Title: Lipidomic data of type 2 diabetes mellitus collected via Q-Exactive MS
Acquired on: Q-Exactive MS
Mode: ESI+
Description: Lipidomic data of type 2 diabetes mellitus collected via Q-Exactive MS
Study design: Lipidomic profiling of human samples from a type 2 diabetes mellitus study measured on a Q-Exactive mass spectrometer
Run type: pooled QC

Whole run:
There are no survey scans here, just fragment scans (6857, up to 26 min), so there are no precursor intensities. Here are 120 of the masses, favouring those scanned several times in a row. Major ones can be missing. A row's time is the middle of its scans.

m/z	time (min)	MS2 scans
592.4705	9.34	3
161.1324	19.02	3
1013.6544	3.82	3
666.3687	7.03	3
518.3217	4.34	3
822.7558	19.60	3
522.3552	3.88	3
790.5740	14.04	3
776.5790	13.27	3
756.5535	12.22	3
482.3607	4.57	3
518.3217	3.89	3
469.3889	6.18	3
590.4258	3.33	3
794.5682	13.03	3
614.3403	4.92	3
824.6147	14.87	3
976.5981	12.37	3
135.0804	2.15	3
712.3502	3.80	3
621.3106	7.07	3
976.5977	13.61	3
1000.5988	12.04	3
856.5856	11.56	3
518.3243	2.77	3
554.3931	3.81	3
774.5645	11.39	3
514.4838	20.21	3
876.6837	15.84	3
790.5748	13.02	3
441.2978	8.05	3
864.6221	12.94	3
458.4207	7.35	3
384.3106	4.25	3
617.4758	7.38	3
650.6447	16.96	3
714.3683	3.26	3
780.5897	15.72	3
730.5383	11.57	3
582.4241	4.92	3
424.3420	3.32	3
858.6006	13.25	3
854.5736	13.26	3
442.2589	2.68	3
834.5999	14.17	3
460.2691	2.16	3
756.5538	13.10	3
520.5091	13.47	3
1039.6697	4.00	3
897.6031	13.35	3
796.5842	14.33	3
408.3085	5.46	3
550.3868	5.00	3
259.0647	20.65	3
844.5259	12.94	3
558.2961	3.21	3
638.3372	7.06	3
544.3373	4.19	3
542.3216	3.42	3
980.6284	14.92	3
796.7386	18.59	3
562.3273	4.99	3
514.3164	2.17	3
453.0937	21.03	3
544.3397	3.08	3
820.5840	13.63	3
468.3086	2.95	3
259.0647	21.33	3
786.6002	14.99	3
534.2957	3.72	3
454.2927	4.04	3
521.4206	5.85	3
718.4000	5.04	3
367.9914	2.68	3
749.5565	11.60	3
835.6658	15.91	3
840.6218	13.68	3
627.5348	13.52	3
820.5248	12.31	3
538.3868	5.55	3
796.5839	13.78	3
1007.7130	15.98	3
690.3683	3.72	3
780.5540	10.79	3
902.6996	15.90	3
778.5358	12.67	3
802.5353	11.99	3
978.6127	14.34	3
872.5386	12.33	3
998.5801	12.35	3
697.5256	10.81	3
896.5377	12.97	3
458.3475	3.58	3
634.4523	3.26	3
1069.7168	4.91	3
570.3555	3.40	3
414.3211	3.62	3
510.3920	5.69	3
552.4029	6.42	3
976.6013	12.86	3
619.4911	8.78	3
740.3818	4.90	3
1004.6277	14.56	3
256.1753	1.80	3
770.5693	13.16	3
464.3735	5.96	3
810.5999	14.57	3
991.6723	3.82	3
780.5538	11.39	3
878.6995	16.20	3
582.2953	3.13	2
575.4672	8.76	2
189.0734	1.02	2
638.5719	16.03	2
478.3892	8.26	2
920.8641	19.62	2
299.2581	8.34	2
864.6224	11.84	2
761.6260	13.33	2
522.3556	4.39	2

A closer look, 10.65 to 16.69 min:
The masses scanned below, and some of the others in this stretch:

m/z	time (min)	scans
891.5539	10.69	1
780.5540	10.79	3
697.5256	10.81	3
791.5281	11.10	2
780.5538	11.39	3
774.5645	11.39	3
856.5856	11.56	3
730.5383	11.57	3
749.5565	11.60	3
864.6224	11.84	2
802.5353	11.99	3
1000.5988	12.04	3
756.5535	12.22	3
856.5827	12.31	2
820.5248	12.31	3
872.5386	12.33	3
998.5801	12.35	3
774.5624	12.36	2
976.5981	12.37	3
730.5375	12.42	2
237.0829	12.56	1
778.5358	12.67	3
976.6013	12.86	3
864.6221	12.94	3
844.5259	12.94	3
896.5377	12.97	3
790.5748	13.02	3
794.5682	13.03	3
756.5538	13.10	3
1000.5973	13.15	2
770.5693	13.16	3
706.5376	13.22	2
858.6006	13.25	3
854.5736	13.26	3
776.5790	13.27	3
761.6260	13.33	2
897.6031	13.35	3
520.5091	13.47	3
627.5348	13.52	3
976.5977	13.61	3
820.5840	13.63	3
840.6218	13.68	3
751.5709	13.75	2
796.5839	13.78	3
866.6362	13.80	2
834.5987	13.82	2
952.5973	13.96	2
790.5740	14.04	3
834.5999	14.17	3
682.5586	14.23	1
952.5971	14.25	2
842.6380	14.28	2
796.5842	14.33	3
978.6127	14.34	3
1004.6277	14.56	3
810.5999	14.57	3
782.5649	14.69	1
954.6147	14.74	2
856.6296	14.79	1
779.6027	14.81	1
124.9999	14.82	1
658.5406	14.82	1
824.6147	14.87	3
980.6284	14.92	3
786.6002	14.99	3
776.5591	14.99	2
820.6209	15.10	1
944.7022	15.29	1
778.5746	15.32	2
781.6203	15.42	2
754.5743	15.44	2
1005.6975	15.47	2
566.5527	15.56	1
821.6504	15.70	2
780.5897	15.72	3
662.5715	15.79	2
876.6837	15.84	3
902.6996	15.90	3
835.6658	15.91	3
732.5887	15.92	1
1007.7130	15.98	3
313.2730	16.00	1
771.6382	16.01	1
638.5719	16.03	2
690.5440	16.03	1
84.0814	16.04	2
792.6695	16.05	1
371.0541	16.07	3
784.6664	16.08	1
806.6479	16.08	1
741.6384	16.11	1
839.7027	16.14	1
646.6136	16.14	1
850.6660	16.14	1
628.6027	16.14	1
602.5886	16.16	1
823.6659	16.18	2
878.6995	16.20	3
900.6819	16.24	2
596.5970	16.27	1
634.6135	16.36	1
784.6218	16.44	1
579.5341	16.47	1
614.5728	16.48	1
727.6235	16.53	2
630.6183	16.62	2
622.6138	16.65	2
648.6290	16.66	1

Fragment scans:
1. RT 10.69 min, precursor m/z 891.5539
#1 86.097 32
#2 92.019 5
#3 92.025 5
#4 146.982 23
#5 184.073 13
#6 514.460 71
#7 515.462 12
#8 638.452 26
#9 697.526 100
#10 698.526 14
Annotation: Fragments with one fitting formula: 92.025 C4H2N3+, 86.097 C5H12N+. No formula scored well. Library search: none.

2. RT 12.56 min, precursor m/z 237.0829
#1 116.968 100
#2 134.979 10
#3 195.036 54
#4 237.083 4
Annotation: Likely inorganic or metal-containing ion.

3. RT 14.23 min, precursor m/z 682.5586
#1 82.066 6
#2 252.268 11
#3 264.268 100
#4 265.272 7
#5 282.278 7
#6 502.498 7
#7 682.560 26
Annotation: The ion is C40H76NO7+.

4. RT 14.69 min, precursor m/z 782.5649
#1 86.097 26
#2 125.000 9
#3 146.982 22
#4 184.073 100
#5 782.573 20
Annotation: The ion is C42H82NNaO8P+. Likely class: Glycerophospholipids.
Peak assignments:
  86.097 = C5H12N+
  146.982 = C2H5NaO4P+
  782.573 = C42H82NNaO8P+ precursor

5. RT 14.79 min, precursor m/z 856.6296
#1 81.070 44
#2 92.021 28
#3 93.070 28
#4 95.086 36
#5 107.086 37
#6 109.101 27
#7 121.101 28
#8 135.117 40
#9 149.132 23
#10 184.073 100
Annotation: Fragments with one fitting formula: 135.117 C10H15+, 121.101 C9H13+, 109.101 C8H13+, 107.086 C8H11+, 95.086 C7H11+, 93.070 C7H9+, 81.070 C6H9+. No formula scored well. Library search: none.

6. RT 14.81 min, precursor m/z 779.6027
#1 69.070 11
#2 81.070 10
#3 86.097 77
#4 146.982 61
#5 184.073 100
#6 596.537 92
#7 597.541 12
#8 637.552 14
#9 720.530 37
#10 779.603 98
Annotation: The ion is C43H85N2NaO6P+. Likely class: Sphingolipids.
Peak assignments:
  69.070 = C5H9+
  81.070 = C6H9+
  86.097 = C5H12N+
  146.982 = C2H5NaO4P+
  779.603 = C43H85N2NaO6P+ precursor

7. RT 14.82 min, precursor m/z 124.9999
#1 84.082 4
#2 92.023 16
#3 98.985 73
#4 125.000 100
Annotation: The ion is C2H6O4P+. May be an in-source fragment.
Peak assignments:
  98.985 = H4O4P+ loss of C2H2
  125.000 = C2H6O4P+ precursor

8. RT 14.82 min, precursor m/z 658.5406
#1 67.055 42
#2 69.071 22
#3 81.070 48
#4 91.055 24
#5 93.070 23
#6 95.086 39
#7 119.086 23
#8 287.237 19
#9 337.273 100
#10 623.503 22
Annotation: Fragments are those of a diacylglycerol. Mass fits DG 18:2_20:4, C41H68O5, as [M+NH4]+.
Peak assignments:
  67.055 = C5H7+
  69.071 = C5H9+
  81.070 = C6H9+
  91.055 = C7H7+
  93.070 = C7H9+
  95.086 = C7H11+
  119.086 = C9H11+
  287.237 = C20H31O+

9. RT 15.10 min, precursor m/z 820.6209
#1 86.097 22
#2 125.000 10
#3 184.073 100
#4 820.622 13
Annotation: Likely formula C48H86NO7P ([M+H]+, ion C48H87NO7P+). Likely class: Glycerophospholipids.
Peak assignments:
  86.097 = C5H12N+
  125.000 = C2H6O4P+
  184.073 = C5H15NO4P+
  820.622 = C48H87NO7P+ precursor

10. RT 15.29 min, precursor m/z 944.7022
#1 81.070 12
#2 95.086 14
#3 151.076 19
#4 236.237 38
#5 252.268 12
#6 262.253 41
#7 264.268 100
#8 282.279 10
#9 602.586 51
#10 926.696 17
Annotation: The ion is C52H98NO13+.

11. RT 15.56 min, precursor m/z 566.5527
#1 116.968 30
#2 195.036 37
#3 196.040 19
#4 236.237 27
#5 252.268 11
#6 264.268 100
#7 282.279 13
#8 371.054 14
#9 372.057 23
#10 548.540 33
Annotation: [M+H]+ of Cer 18:1;O2/18:0, C36H71NO3 (rule-based lipid annotation).
Peak assignments:
  236.237 = C16H30N+
  548.540 = C36H70NO2+ loss of H2O

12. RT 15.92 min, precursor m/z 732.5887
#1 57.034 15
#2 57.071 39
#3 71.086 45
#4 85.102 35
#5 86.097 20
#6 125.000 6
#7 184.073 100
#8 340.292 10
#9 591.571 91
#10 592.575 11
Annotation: The ion is C41H83NO7P+. Likely class: Glycerophospholipids.
Peak assignments:
  57.034 = C3H5O+
  57.071 = C4H9+
  71.086 = C5H11+
  85.102 = C6H13+
  86.097 = C5H12N+
  125.000 = C2H6O4P+
  184.073 = C5H15NO4P+
  591.571 = C39H75O3+

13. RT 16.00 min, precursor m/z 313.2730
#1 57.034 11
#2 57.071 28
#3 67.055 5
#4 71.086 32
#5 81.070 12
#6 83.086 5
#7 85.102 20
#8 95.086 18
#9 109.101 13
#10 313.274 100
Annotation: Likely the lipid MG 16:0 (C19H38O4, [M+H-H2O]+).
Peak assignments:
  57.034 = C3H5O+
  57.071 = C4H9+
  67.055 = C5H7+
  71.086 = C5H11+
  81.070 = C6H9+
  83.086 = C6H11+
  85.102 = C6H13+
  95.086 = C7H11+
  109.101 = C8H13+
  313.274 = C19H37O3+ precursor

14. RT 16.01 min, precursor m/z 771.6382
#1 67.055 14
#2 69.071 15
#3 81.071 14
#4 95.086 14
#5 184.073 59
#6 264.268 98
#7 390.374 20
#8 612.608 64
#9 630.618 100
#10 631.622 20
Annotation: The ion is C44H88N2O6P+. Likely class: Organic phosphoric acids and derivatives.
Peak assignments:
  67.055 = C5H7+
  69.071 = C5H9+
  81.071 = C6H9+
  95.086 = C7H11+
  184.073 = C5H15NO4P+
  390.374 = C26H48NO+
  612.608 = C42H78NO+

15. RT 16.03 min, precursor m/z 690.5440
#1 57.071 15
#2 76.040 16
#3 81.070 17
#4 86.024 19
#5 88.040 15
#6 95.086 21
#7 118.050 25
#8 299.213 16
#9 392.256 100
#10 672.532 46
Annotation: Fragments with one fitting formula: 118.050 C4H8NO3+, 95.086 C7H11+, 88.040 C3H6NO2+, 86.024 C3H4NO2+, 81.070 C6H9+, 76.040 C2H6NO2+. No formula scored well. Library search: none.

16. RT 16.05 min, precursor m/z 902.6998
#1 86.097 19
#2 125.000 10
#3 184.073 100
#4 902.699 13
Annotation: Likely formula C54H96NO7P ([M+H]+, ion C54H97NO7P+).
Peak assignments:
  86.097 = C5H12N+
  125.000 = C2H6O4P+
  184.073 = C5H15NO4P+
  902.699 = C54H97NO7P+ precursor

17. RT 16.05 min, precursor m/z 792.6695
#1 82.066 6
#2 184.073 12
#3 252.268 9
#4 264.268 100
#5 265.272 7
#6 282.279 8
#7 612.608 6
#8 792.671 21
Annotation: The ion is C48H90NO7+.

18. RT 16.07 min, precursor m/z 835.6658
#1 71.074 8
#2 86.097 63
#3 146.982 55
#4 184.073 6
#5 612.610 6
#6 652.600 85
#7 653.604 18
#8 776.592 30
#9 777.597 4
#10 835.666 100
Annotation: The ion is C47H93N2NaO6P+.

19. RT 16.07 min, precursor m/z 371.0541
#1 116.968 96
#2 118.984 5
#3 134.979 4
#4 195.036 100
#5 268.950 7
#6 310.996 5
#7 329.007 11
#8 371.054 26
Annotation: Likely metal adduct ion.

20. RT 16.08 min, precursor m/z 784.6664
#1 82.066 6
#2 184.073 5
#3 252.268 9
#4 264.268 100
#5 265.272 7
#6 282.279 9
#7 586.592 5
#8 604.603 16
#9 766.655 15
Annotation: hexosylceramide; HexCer 18:1;O2/22:0; C46H89NO8; [M+H]+.
Peak assignments:
  82.066 = C5H8N+
  252.268 = C17H34N+
  282.279 = C18H36NO+
  586.592 = C40H76NO+
  604.603 = C40H78NO2+

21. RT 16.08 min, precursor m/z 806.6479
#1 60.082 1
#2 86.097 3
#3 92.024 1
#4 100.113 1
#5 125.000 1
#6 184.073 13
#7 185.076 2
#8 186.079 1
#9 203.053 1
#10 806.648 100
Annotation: Comes out with scan 20, and the two masses fit one molecule, C46H89NO8, as [M+H]+ there and [M+Na]+ here. Going by this scan only: Fragments with one fitting formula: 100.113 C6H14N+, 86.097 C5H12N+. No formula scored well. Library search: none.

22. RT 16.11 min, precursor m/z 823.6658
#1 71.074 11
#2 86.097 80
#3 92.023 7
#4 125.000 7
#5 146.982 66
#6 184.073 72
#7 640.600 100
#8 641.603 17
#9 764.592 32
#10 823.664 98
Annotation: The ion is C46H93N2NaO6P+. Likely class: Sphingolipids.
Peak assignments:
  86.097 = C5H12N+
  146.982 = C2H5NaO4P+
  823.664 = C46H93N2NaO6P+ precursor

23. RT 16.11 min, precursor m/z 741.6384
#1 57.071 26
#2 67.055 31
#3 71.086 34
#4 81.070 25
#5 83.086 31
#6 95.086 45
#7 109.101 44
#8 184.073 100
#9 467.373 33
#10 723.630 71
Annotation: Precursor loses H2O to 723.630. Fragments with one fitting formula: 109.101 C8H13+, 95.086 C7H11+, 83.086 C6H11+, 81.070 C6H9+, 71.086 C5H11+, 67.055 C5H7+. No formula scored well. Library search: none.

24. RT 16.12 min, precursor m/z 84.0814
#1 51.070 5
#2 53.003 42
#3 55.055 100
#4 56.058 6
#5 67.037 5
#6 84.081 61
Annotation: Tentative composition C5H10N+.
Peak assignments:
  55.055 = C4H7+ loss of CH3N
  84.081 = C5H10N+ precursor

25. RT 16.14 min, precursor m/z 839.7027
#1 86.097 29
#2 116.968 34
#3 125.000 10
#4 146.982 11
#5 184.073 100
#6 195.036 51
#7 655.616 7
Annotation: Tentatively the lipid SM 44:3;O2 (C49H95N2O6P, [M+H]+).
Peak assignments:
  86.097 = C5H12N+
  125.000 = C2H6O4P+
  184.073 = C5H15NO4P+

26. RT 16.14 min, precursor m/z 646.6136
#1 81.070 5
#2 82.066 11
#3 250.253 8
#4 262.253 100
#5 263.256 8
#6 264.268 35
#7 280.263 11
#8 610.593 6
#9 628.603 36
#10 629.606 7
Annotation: Level 3: Cer 42:3;O2 | C42H79NO3 | [M+H]+. Only the total of carbons and double bonds is known.
Peak assignments:
  81.070 = C6H9+
  82.066 = C5H8N+
  250.253 = C17H32N+
  610.593 = C42H76NO+ loss of 2 H2O
  628.603 = C42H78NO2+ loss of H2O

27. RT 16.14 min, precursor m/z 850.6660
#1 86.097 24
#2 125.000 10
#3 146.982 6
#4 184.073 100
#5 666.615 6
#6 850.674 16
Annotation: Likely the lipid PC O-42:5 (C50H92NO7P, [M+H]+).
Peak assignments:
  86.097 = C5H12N+
  125.000 = C2H6O4P+
  184.073 = C5H15NO4P+
  850.674 = C50H93NO7P+ precursor

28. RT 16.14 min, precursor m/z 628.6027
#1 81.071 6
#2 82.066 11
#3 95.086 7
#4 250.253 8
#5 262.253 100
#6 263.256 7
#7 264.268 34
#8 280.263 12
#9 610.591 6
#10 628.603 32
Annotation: Elutes with scan 26, and together they fit one molecule, C42H79NO3, as [M+H]+ there and [M+H-H2O]+ here. The ion is then C42H78NO2+.

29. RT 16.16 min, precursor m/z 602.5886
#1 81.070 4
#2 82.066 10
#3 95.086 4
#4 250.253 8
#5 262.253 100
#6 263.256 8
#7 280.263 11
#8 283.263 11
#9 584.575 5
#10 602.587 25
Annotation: The ion is C40H76NO2+.

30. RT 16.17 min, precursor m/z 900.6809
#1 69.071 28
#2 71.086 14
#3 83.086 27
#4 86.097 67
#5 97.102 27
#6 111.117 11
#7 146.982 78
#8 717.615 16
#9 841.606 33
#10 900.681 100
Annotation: Fragments with one fitting formula: 111.117 C8H15+, 97.102 C7H13+, 86.097 C5H12N+, 83.086 C6H11+, 71.086 C5H11+, 69.071 C5H9+. No formula scored well. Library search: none.

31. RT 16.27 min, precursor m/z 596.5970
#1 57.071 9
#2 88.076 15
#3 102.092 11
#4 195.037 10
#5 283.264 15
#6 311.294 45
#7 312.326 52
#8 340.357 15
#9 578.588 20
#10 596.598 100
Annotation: The ion is C38H78NO3+.
Peak assignments:
  57.071 = C4H9+
  283.264 = C18H35O2+
  312.326 = C20H42NO+
  578.588 = C38H76NO2+ loss of H2O
  596.598 = C38H78NO3+ precursor

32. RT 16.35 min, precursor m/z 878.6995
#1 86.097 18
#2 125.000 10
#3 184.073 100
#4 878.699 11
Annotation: [M+H]+ of PC O-44:5, C52H96NO7P (rule-based lipid annotation).
Peak assignments:
  86.097 = C5H12N+
  125.000 = C2H6O4P+
  184.073 = C5H15NO4P+
  878.699 = C52H97NO7P+ precursor

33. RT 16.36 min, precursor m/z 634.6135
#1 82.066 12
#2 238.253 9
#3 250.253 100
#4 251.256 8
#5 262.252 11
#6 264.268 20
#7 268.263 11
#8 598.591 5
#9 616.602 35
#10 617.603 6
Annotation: Likely formula C41H79NO3 ([M+H]+, ion C41H80NO3+).
Peak assignments:
  82.066 = C5H8N+
  238.253 = C16H32N+
  250.253 = C17H32N+

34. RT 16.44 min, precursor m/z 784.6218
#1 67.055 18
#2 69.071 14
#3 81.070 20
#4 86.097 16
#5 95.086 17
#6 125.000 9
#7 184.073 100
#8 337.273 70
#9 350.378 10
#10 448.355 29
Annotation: The ion is C45H87NO7P+. Likely class: Glycerophospholipids.
Peak assignments:
  67.055 = C5H7+
  69.071 = C5H9+
  81.070 = C6H9+
  86.097 = C5H12N+
  95.086 = C7H11+
  125.000 = C2H6O4P+
  184.073 = C5H15NO4P+

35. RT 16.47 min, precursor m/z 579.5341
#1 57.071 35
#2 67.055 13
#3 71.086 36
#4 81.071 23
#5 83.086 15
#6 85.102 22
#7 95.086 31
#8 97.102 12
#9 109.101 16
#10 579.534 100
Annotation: The ion is C37H71O4+. Likely class: Glycerolipids.
Peak assignments:
  57.071 = C4H9+
  67.055 = C5H7+
  71.086 = C5H11+
  81.071 = C6H9+
  83.086 = C6H11+
  85.102 = C6H13+
  95.086 = C7H11+
  97.102 = C7H13+
  109.101 = C8H13+
  579.534 = C37H71O4+ precursor

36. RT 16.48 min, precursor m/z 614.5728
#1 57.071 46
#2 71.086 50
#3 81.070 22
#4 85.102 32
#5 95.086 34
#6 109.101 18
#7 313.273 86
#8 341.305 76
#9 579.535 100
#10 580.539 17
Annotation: Level 3: DG 16:0_18:0 | C37H72O5 | [M+NH4]+.
Peak assignments:
  57.071 = C4H9+
  71.086 = C5H11+
  81.070 = C6H9+
  85.102 = C6H13+
  95.086 = C7H11+
  109.101 = C8H13+
  579.535 = C37H71O4+ loss of H2O + NH3

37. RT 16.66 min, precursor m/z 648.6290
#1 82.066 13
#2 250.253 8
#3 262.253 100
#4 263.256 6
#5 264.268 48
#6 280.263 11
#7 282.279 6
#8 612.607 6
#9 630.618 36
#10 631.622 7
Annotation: Fragments are those of a ceramide. Mass fits Cer 42:2;O2, C42H81NO3, as [M+H]+.
Peak assignments:
  82.066 = C5H8N+
  282.279 = C18H36NO+

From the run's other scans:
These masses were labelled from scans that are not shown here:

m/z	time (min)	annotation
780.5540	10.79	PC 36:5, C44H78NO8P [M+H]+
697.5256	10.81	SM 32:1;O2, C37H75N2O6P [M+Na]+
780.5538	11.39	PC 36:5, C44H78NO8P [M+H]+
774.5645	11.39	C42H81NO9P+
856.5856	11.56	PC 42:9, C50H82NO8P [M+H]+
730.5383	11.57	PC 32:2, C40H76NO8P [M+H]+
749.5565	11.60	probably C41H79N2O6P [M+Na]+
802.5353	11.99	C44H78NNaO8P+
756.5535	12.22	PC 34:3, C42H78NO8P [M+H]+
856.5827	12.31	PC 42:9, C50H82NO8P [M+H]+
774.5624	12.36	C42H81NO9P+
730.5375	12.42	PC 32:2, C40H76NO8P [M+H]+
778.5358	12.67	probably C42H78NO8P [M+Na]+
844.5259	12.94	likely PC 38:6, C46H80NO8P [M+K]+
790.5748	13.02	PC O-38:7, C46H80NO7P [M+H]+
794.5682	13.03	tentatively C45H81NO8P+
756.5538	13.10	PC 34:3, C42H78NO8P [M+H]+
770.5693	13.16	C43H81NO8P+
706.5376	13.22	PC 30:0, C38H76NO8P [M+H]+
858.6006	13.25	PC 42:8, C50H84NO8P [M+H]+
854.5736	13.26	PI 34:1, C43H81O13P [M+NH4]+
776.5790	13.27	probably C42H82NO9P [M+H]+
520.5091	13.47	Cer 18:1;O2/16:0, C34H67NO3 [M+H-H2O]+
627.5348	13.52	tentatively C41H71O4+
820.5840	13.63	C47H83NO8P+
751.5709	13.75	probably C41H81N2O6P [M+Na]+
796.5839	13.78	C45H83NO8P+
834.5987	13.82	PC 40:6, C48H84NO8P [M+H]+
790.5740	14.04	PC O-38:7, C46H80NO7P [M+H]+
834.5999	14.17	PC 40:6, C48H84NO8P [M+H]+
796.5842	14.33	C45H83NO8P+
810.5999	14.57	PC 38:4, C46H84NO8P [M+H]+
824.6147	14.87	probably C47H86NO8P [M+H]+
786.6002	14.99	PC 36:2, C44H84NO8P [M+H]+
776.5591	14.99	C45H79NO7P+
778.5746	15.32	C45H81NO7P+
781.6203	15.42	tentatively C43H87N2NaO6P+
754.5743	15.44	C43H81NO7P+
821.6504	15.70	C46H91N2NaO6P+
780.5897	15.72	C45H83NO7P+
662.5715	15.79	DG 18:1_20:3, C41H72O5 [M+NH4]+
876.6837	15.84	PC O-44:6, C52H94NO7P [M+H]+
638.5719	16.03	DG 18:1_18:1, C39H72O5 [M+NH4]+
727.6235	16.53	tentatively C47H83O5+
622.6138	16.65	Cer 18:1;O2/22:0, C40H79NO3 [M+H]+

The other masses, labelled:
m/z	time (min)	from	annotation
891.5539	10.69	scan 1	unlabelled
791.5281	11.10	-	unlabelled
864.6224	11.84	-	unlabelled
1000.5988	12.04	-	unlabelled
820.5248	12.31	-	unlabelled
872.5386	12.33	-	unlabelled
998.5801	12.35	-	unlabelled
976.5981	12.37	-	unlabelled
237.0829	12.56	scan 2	probably an inorganic or metal-containing ion
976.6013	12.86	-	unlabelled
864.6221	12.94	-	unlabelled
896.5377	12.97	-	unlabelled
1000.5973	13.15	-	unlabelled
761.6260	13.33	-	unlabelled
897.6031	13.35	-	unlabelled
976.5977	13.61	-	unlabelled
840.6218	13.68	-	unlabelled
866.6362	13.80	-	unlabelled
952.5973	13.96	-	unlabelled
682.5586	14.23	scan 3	probably C40H76NO7+
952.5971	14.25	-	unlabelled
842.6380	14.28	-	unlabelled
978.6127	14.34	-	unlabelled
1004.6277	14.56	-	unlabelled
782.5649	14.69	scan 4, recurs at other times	C42H82NNaO8P+ (perhaps background, or a peak's tail)
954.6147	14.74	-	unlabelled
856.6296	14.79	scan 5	unlabelled
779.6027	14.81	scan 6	C43H85N2NaO6P+
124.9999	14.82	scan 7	C2H6O4P+
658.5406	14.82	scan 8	DG 18:2_20:4, C41H68O5 [M+NH4]+
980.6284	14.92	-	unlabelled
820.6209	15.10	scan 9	probably C48H86NO7P [M+H]+
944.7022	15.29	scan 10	probably C52H98NO13+
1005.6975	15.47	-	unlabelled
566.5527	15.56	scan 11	Cer 18:1;O2/18:0, C36H71NO3 [M+H]+
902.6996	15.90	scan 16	probably C54H96NO7P [M+H]+
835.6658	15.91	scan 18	probably C47H93N2NaO6P+
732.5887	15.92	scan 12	C41H83NO7P+
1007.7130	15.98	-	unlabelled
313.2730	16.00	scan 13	likely MG 16:0, C19H38O4 [M+H-H2O]+
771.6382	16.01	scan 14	C44H88N2O6P+
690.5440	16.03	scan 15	unlabelled
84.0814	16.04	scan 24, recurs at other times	tentatively C5H10N+ (perhaps background, or a peak's tail)
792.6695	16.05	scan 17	probably C48H90NO7+
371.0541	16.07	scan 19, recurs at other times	probably a metal adduct ion (perhaps background, or a peak's tail)
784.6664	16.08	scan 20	HexCer 18:1;O2/22:0, C46H89NO8 [M+H]+
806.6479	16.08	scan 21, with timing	probably [M+Na]+ of the molecule that gives 784.6664 (HexCer 18:1;O2/22:0)
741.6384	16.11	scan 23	unlabelled
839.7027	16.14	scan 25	tentatively SM 44:3;O2, C49H95N2O6P [M+H]+
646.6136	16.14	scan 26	Cer 42:3;O2, C42H79NO3 [M+H]+
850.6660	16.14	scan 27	likely PC O-42:5, C50H92NO7P [M+H]+
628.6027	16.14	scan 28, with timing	probably [M+H-H2O]+ of the molecule that gives 646.6136 (Cer 42:3;O2)
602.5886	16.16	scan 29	probably C40H76NO2+
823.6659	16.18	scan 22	C46H93N2NaO6P+
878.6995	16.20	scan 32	PC O-44:5, C52H96NO7P [M+H]+
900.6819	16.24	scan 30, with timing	probably [M+Na]+ of the molecule that gives 878.6995 (PC O-44:5)
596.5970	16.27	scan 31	C38H78NO3+
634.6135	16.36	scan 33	probably C41H79NO3 [M+H]+
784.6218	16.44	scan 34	C45H87NO7P+
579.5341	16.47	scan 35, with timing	probably [M+H-H2O]+ of the molecule that gives 614.5728 (DG 16:0_18:0)
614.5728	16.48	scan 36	DG 16:0_18:0, C37H72O5 [M+NH4]+
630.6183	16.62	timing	probably [M+H-H2O]+ of the molecule that gives 648.6290 (Cer 42:2;O2)
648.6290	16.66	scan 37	Cer 42:2;O2, C42H81NO3 [M+H]+

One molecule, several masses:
- At 16.08 min, 2 masses probably come from one molecule, HexCer 18:1;O2/22:0 (C46H89NO8): 784.6664 [M+H]+ and 806.6479 [M+Na]+.
- At 16.14 min, 2 masses probably come from one molecule, Cer 42:3;O2 (C42H79NO3): 646.6136 [M+H]+ and 628.6027 [M+H-H2O]+.
- At 16.20 min, 2 masses probably come from one molecule, PC O-44:5 (C52H96NO7P): 878.6995 [M+H]+ and 900.6819 [M+Na]+.
- At 16.48 min, 2 masses probably come from one molecule, DG 16:0_18:0 (C37H72O5): 614.5728 [M+NH4]+ and 579.5341 [M+H-H2O]+.
- At 16.66 min, 2 masses probably come from one molecule, Cer 42:2;O2 (C42H81NO3): 648.6290 [M+H]+ and 630.6183 [M+H-H2O]+.